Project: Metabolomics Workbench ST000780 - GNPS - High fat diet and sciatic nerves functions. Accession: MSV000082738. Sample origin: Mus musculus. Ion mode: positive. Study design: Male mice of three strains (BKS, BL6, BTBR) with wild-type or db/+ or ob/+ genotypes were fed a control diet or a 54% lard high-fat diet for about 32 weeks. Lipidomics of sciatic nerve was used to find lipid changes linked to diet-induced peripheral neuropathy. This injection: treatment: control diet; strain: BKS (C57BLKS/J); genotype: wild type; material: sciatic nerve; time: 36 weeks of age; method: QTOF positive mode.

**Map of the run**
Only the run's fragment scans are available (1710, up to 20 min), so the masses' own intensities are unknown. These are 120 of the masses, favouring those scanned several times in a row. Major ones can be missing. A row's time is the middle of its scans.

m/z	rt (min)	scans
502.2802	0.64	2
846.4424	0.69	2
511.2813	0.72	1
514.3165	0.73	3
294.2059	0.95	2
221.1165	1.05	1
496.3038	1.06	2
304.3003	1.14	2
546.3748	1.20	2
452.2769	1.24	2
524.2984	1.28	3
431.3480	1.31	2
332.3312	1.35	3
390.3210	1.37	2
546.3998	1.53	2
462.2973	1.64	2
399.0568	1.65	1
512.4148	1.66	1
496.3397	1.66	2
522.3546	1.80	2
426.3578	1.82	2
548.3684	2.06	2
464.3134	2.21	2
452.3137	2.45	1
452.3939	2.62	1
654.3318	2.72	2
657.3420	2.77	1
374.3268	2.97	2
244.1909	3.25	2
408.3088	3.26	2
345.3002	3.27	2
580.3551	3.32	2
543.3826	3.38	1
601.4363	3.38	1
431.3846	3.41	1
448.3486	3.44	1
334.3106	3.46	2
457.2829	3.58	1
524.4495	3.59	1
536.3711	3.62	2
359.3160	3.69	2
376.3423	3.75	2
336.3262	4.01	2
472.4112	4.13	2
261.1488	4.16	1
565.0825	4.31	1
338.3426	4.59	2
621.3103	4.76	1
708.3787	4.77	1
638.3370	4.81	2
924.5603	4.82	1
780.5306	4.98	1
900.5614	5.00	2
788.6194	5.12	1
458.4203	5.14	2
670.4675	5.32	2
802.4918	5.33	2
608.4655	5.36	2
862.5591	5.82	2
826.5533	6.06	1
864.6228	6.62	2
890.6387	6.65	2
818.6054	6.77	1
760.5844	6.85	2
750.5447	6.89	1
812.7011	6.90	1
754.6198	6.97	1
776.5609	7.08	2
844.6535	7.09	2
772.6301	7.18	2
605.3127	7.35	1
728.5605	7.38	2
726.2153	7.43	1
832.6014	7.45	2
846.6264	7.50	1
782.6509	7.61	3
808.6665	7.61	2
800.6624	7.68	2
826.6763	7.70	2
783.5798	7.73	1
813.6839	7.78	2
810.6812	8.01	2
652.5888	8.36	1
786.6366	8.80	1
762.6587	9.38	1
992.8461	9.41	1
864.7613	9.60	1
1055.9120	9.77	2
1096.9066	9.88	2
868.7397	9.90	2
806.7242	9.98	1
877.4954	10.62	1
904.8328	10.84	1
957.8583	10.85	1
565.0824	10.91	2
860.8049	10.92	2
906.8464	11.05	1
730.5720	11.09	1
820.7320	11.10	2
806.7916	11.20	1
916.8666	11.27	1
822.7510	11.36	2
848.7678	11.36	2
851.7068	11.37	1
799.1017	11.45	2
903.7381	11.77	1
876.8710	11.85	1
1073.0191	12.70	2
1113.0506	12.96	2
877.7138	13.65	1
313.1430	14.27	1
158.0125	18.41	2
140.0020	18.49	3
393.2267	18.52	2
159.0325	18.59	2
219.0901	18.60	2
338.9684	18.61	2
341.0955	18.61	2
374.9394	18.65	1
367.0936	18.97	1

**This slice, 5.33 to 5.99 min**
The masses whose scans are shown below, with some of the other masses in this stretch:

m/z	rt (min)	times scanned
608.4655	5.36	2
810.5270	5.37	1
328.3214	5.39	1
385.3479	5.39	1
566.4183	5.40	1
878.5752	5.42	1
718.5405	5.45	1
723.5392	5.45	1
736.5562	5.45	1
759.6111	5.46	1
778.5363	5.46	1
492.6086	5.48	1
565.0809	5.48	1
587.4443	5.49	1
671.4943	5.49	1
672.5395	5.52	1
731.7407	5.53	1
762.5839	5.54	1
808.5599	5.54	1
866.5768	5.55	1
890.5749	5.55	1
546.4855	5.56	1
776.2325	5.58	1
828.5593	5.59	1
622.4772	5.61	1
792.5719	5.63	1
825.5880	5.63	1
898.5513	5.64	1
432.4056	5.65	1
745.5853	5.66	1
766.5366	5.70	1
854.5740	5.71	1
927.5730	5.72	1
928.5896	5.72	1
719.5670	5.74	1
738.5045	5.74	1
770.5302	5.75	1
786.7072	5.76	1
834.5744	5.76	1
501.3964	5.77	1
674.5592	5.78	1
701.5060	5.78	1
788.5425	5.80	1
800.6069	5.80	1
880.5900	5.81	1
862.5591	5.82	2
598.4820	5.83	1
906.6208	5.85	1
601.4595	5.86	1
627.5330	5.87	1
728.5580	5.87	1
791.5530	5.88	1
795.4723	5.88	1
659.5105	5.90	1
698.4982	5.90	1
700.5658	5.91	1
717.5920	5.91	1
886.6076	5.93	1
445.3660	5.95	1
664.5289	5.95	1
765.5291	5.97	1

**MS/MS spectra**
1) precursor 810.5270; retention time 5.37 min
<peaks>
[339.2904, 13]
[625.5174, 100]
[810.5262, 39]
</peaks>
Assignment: phosphatidylserine; PS 38:5; C44H76NO10P; [M+H]+.
Assigned peaks: 339.2904 = C21H39O3+ | 810.5262 = C44H77NO10P+ precursor

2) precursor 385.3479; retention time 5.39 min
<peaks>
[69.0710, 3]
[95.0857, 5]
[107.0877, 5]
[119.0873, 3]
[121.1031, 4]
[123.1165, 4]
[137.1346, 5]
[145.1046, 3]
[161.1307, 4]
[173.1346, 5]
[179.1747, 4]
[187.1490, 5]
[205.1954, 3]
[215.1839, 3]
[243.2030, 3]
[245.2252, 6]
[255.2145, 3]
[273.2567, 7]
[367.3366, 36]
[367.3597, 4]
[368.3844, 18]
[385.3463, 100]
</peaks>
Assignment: The ion is C27H45O+.
Assigned peaks: 69.0710 = C5H9+ | 95.0857 = C7H11+ | 123.1165 = C9H15+ | 187.1490 = C14H19+ | 205.1954 = C15H25+ | 245.2252 = C18H29+ | 273.2567 = C20H33+ | 367.3366 = C27H43+ loss of H2O | 385.3463 = C27H45O+ precursor

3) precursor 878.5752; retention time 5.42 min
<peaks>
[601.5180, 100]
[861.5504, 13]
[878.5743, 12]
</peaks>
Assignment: C45H85NO13P+; most likely C45H81O13P as [M+NH4]+. No structure assigned.
Assigned peaks: 601.5180 = C39H69O4+ | 861.5504 = C45H82O13P+ loss of NH3 | 878.5743 = C45H85NO13P+ precursor

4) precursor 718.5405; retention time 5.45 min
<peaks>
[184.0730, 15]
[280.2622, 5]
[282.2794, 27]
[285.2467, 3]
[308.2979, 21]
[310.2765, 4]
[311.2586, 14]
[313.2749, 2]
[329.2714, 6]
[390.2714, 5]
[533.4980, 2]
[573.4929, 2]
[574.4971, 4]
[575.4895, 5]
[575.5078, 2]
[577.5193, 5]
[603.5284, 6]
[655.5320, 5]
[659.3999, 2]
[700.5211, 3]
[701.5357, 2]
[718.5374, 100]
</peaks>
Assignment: Best ion formula, uncertain: C39H77NO8P+.
Assigned peaks: 184.0730 = C5H15NO4P+ | 280.2622 = C18H34NO+ | 282.2794 = C18H36NO+ | 285.2467 = C20H31N+• | 310.2765 = C19H36NO2+ | 311.2586 = C19H35O3+ | 313.2749 = C19H37O3+ | 573.4929 = C37H65O4+ | 574.4971 = C33H69NO4P+ | 575.5078 = C37H67O4+ | 577.5193 = C37H69O4+ | 718.5374 = C39H77NO8P+ precursor

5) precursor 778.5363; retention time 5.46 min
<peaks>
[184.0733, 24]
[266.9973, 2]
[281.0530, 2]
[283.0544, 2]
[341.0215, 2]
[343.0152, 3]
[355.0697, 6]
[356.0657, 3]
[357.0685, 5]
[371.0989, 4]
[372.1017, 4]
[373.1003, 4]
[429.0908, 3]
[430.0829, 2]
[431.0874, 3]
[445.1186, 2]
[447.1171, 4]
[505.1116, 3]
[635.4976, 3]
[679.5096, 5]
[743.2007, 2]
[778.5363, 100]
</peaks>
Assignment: phosphatidylcholine; PC 36:6; C44H76NO8P; [M+H]+. Only the total of carbons and double bonds is known.
Assigned peaks: 184.0733 = C5H15NO4P+ | 679.5096 = C40H72O6P+ loss of C4H5NO2 | 778.5363 = C44H77NO8P+ precursor

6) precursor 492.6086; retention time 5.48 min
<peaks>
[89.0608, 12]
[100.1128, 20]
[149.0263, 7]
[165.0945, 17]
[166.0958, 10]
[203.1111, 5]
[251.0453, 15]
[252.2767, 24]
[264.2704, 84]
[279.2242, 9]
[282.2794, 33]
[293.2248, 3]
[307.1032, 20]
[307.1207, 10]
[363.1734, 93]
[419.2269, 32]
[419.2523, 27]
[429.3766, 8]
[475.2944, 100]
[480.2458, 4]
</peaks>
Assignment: By mass alone: 100.1128 C6H14N+, 89.0608 C4H9O2+. No confident formula. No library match.

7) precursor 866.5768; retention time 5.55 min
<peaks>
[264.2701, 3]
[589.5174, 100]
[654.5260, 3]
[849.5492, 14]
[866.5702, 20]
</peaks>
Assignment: Level 3: PI 35:2 | C44H81O13P | [M+NH4]+. Sum composition; the individual chains are not resolved.
Assigned peaks: 589.5174 = C38H69O4+ | 849.5492 = C44H82O13P+ loss of NH3 | 866.5702 = C44H85NO13P+ precursor

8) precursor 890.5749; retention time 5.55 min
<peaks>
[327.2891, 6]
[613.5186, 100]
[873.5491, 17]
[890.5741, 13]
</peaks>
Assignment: phosphatidylinositol; PI 37:4; C46H81O13P; [M+NH4]+. Only the total of carbons and double bonds is known.
Assigned peaks: 327.2891 = C20H39O3+ | 613.5186 = C40H69O4+ | 873.5491 = C46H82O13P+ loss of NH3 | 890.5741 = C46H85NO13P+ precursor

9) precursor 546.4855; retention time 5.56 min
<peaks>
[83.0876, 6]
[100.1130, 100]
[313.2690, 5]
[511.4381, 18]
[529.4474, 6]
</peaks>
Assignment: By mass alone: 100.1130 C6H14N+. Candidate ion formulas, none certain: C35H64NO3+ 0.47. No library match.

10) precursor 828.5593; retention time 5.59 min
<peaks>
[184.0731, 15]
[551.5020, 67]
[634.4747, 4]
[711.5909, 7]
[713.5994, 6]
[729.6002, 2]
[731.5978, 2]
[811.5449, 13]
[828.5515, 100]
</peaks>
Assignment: Level 4: C41H83NO13P+.
Assigned peaks: 184.0731 = C5H15NO4P+ | 551.5020 = C35H67O4+

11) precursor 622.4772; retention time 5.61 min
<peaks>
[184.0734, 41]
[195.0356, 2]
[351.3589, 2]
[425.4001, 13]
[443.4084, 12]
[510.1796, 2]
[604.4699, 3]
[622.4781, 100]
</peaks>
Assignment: Best ion formula, uncertain: C33H69NO7P+. A better scan would help confirm this.
Assigned peaks: 184.0734 = C5H15NO4P+ | 425.4001 = C27H53O3+ | 443.4084 = C27H55O4+ | 604.4699 = C33H67NO6P+ loss of H2O | 622.4781 = C33H69NO7P+ precursor

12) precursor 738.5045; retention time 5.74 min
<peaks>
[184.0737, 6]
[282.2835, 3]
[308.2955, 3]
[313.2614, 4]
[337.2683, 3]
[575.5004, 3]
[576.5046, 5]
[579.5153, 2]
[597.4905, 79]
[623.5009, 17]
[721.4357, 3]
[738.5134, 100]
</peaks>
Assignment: The ion is C41H73NO8P+. Class: Glycerophospholipids.
Assigned peaks: 184.0737 = C5H15NO4P+ | 308.2955 = C20H38NO+ | 597.4905 = C39H65O4+ | 623.5009 = C37H70NO4P+• | 738.5134 = C41H73NO8P+ precursor

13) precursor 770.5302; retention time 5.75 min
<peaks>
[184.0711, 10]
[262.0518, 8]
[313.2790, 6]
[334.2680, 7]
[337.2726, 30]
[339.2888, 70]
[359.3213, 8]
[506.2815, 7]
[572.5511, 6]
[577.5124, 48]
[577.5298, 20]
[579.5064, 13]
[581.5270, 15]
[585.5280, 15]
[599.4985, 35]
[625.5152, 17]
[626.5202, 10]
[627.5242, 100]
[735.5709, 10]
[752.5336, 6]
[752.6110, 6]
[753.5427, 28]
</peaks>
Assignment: A weak lead: PS O-36:4, C42H76NO9P, [M+H]+.
Assigned peaks: 337.2726 = C21H37O3+ | 339.2888 = C21H39O3+ | 581.5270 = C40H69O2+ | 585.5280 = C39H69O3+

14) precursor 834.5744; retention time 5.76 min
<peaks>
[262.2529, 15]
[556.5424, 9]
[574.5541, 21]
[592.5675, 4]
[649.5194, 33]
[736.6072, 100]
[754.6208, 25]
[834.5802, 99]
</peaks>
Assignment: Likely the lipid SHexCer 38:2;O2 (C44H83NO11S, [M+H]+).
Assigned peaks: 262.2529 = C18H32N+ | 574.5541 = C38H72NO2+ | 592.5675 = C38H74NO3+ | 736.6072 = C44H82NO7+ loss of H2O4S | 754.6208 = C44H84NO8+ loss of SO3 | 834.5802 = C44H84NO11S+ precursor

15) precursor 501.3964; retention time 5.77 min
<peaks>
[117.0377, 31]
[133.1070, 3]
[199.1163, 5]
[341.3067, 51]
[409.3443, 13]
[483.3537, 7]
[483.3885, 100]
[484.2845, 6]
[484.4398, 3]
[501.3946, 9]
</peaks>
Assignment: Precursor loses H2O to 483.3885. Candidate ion formulas, none certain: C29H57O4S+ 0.64. Top candidate: [M+H]+ of C29H56O4S. Assuming C29H57O4S+: peaks explained: 483.3885 C29H55O3S+, 341.3067 C21H41O3+, 199.1163 C11H19OS+, 117.0377 C5H9OS+. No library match.

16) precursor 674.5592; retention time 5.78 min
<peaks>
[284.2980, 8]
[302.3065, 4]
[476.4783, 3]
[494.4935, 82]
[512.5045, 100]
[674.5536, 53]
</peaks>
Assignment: A weak lead: HexCer 32:0;O2, C38H75NO8, [M+H]+.
Assigned peaks: 302.3065 = C18H40NO2+ | 494.4935 = C32H64NO2+ | 512.5045 = C32H66NO3+ | 674.5536 = C38H76NO8+ precursor

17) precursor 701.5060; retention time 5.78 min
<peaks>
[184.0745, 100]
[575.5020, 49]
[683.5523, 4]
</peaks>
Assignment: Candidate ion formulas, none certain: C39H74O8P+ 0.11. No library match.

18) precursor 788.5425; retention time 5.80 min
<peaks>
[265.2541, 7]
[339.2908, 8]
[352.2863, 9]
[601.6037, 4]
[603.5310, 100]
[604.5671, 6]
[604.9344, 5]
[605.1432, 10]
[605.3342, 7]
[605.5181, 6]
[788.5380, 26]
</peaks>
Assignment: [M+H]+ of PS 36:2, C42H78NO10P (rule-based lipid annotation). Sum composition; the individual chains are not resolved.
Assigned peaks: 265.2541 = C18H33O+ | 339.2908 = C21H39O3+ | 352.2863 = C21H38NO3+ | 604.5671 = C39H74NO3+ | 788.5380 = C42H79NO10P+ precursor

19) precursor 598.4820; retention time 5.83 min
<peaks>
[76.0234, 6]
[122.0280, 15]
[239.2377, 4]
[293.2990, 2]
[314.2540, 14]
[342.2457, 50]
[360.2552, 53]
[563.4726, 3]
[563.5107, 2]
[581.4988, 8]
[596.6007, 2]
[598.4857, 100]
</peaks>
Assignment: Best ion formula, uncertain: C35H68NO4S+.
Chance of each structure for C35H67NO4S [M+H]+: 2-[di(hexadecanoyl)amino]-3-sulfanylpropanoic acid, CCCCCCCCCCCCCCCC(=O)N(C(=O)CCCCCCCCCCCCCCC)C(CS)C(=O)O, p=24% | 2-(hexadecanoylamino)-3-hexadecanoylsulfanylpropanoic acid, CCCCCCCCCCCCCCCC(=O)NC(CSC(=O)CCCCCCCCCCCCCCC)C(=O)O, p=13% | none of these, p=63%
Assigned peaks: 122.0280 = C3H8NO2S+ | 239.2377 = C16H31O+ | 314.2540 = C18H36NOS+ | 342.2457 = C19H36NO2S+ | 360.2552 = C19H38NO3S+ | 598.4857 = C35H68NO4S+ precursor

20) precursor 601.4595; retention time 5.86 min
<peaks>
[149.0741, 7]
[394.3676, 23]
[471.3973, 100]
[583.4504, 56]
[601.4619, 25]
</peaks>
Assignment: C33H65N2O5S+; most likely C33H64N2O5S as [M+H]+. No structure assigned. Class: Fatty Acyls.
Chance of each structure for C33H64N2O5S [M+H]+: CCCCCCCCCCCCCCCCCCCCCC(=O)SCCNC(=O)CCNC(=O)C(O)C(C)(C)CO (in silico), p=19% | none of these, p=81%
Assigned peaks: 149.0741 = C5H13N2OS+ | 394.3676 = C25H48NO2+ | 583.4504 = C33H63N2O4S+ loss of H2O | 601.4619 = C33H65N2O5S+ precursor

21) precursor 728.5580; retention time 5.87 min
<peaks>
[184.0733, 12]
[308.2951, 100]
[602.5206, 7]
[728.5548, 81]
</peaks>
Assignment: C41H79NO7P+; most likely C41H78NO7P as [M+H]+. No structure assigned.
Chance of each structure for C41H78NO7P [M+H]+: CCCCCC=CCC=CCCCCCCCCOCC(O)COP(=O)(O)OCCNC(=O)CCCCCCCCCC=CCCCCCC, p=10% | none of these, p=90%
Assigned peaks: 184.0733 = C5H15NO4P+ | 308.2951 = C20H38NO+ | 728.5548 = C41H79NO7P+ precursor

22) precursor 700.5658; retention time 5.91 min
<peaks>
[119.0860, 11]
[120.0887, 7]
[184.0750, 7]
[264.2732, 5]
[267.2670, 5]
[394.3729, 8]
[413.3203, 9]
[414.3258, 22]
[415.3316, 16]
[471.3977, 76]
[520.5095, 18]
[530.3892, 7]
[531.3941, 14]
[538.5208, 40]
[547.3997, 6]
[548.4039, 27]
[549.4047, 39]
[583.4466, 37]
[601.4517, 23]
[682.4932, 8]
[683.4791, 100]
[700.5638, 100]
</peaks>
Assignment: Best ion formula, uncertain: C40H79NO6P+. This ion alone may not settle the call.
Assigned peaks: 119.0860 = C9H11+ | 267.2670 = C18H35O+ | 413.3203 = C24H46O3P+ | 415.3316 = C24H48O3P+ | 471.3977 = C28H56O3P+ | 520.5095 = C34H66NO2+ | 538.5208 = C34H68NO3+ | 583.4466 = C34H64O5P+ | 700.5638 = C40H79NO6P+ precursor

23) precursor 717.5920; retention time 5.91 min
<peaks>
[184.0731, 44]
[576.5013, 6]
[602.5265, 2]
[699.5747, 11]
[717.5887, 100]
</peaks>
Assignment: [M+H]+ of SM 35:1;O2, C40H81N2O6P (rule-based lipid annotation).
Assigned peaks: 184.0731 = C5H15NO4P+ | 717.5887 = C40H82N2O6P+ precursor

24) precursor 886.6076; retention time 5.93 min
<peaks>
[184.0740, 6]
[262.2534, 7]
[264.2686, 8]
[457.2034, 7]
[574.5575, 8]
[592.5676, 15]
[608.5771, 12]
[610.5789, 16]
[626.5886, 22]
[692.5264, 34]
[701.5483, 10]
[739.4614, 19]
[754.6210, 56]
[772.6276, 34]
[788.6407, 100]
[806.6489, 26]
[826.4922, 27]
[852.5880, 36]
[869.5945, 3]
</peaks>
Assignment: Likely the lipid SHexCer 40:1;O2 (C46H89NO11S, [M+Na]+).
Assigned peaks: 262.2534 = C18H32N+ | 610.5789 = C38H76NO4+ | 692.5264 = C39H75NNaO5S+ | 788.6407 = C46H87NNaO7+ loss of H2O4S | 806.6489 = C46H89NNaO8+ loss of SO3

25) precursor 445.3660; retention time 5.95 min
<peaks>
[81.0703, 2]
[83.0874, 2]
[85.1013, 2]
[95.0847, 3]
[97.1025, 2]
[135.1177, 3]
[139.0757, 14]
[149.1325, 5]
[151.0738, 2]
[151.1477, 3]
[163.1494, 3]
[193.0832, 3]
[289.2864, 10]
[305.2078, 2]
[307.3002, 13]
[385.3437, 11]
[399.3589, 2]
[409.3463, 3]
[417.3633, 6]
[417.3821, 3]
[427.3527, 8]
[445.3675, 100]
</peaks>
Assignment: The ion is C29H49O3+.

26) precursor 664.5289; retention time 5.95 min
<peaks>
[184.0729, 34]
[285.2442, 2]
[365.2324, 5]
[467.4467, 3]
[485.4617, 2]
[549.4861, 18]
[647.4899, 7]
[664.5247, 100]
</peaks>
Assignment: Level 3: PC O-28:0 | C36H74NO7P | [M+H]+. Sum composition; the individual chains are not resolved.
Assigned peaks: 184.0729 = C5H15NO4P+ | 285.2442 = C17H33O3+ | 467.4467 = C30H59O3+ | 549.4861 = C35H65O4+ | 664.5247 = C36H75NO7P+ precursor

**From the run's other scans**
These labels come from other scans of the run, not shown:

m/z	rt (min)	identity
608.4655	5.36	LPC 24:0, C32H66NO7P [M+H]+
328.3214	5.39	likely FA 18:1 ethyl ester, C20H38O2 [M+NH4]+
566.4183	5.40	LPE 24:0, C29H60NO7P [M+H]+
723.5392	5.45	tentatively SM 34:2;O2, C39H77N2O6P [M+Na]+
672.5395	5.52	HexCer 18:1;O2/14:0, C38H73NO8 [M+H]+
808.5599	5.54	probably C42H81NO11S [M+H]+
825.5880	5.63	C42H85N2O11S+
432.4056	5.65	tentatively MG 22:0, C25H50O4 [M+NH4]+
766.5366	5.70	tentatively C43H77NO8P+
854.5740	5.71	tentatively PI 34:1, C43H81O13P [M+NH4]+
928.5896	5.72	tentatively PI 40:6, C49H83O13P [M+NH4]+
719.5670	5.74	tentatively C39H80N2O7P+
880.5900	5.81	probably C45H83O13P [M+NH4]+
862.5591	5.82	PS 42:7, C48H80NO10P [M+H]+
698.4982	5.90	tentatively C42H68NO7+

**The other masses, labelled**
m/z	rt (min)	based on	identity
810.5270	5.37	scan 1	PS 38:5, C44H76NO10P [M+H]+
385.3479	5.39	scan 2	C27H45O+
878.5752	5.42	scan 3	probably C45H81O13P [M+NH4]+
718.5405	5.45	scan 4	tentatively C39H77NO8P+
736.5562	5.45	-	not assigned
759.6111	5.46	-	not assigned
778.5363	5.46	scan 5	PC 36:6, C44H76NO8P [M+H]+
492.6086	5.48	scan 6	not assigned
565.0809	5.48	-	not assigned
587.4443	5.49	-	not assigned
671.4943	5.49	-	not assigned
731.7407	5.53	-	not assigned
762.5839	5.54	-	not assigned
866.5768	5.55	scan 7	PI 35:2, C44H81O13P [M+NH4]+
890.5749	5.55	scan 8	PI 37:4, C46H81O13P [M+NH4]+
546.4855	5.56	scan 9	not assigned
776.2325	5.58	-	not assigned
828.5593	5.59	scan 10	C41H83NO13P+
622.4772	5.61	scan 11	tentatively C33H69NO7P+
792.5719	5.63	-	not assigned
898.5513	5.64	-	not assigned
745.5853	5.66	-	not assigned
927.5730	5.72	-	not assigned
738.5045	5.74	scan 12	C41H73NO8P+
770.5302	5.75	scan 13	tentatively PS O-36:4, C42H76NO9P [M+H]+
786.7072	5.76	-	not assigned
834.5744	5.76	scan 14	likely SHexCer 38:2;O2, C44H83NO11S [M+H]+
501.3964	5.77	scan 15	not assigned
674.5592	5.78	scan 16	tentatively HexCer 32:0;O2, C38H75NO8 [M+H]+
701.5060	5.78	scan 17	not assigned
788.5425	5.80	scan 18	PS 36:2, C42H78NO10P [M+H]+
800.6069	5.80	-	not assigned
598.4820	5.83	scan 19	tentatively C35H68NO4S+
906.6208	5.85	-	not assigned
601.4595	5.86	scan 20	probably C33H64N2O5S [M+H]+
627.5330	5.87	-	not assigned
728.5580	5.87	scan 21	probably C41H78NO7P [M+H]+
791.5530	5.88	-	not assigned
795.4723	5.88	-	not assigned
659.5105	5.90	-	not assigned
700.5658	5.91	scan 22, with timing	probably [M+H-NH3]+ of the molecule that gives 717.5920 (SM 35:1;O2)
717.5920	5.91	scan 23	SM 35:1;O2, C40H81N2O6P [M+H]+
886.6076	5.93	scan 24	likely SHexCer 40:1;O2, C46H89NO11S [M+Na]+
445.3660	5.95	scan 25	probably C29H49O3+
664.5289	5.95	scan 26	PC O-28:0, C36H74NO7P [M+H]+
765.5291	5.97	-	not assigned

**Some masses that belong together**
- At 5.91 min, 2 masses probably come from one molecule, SM 35:1;O2 (C40H81N2O6P): 717.5920 [M+H]+ and 700.5658 [M+H-NH3]+.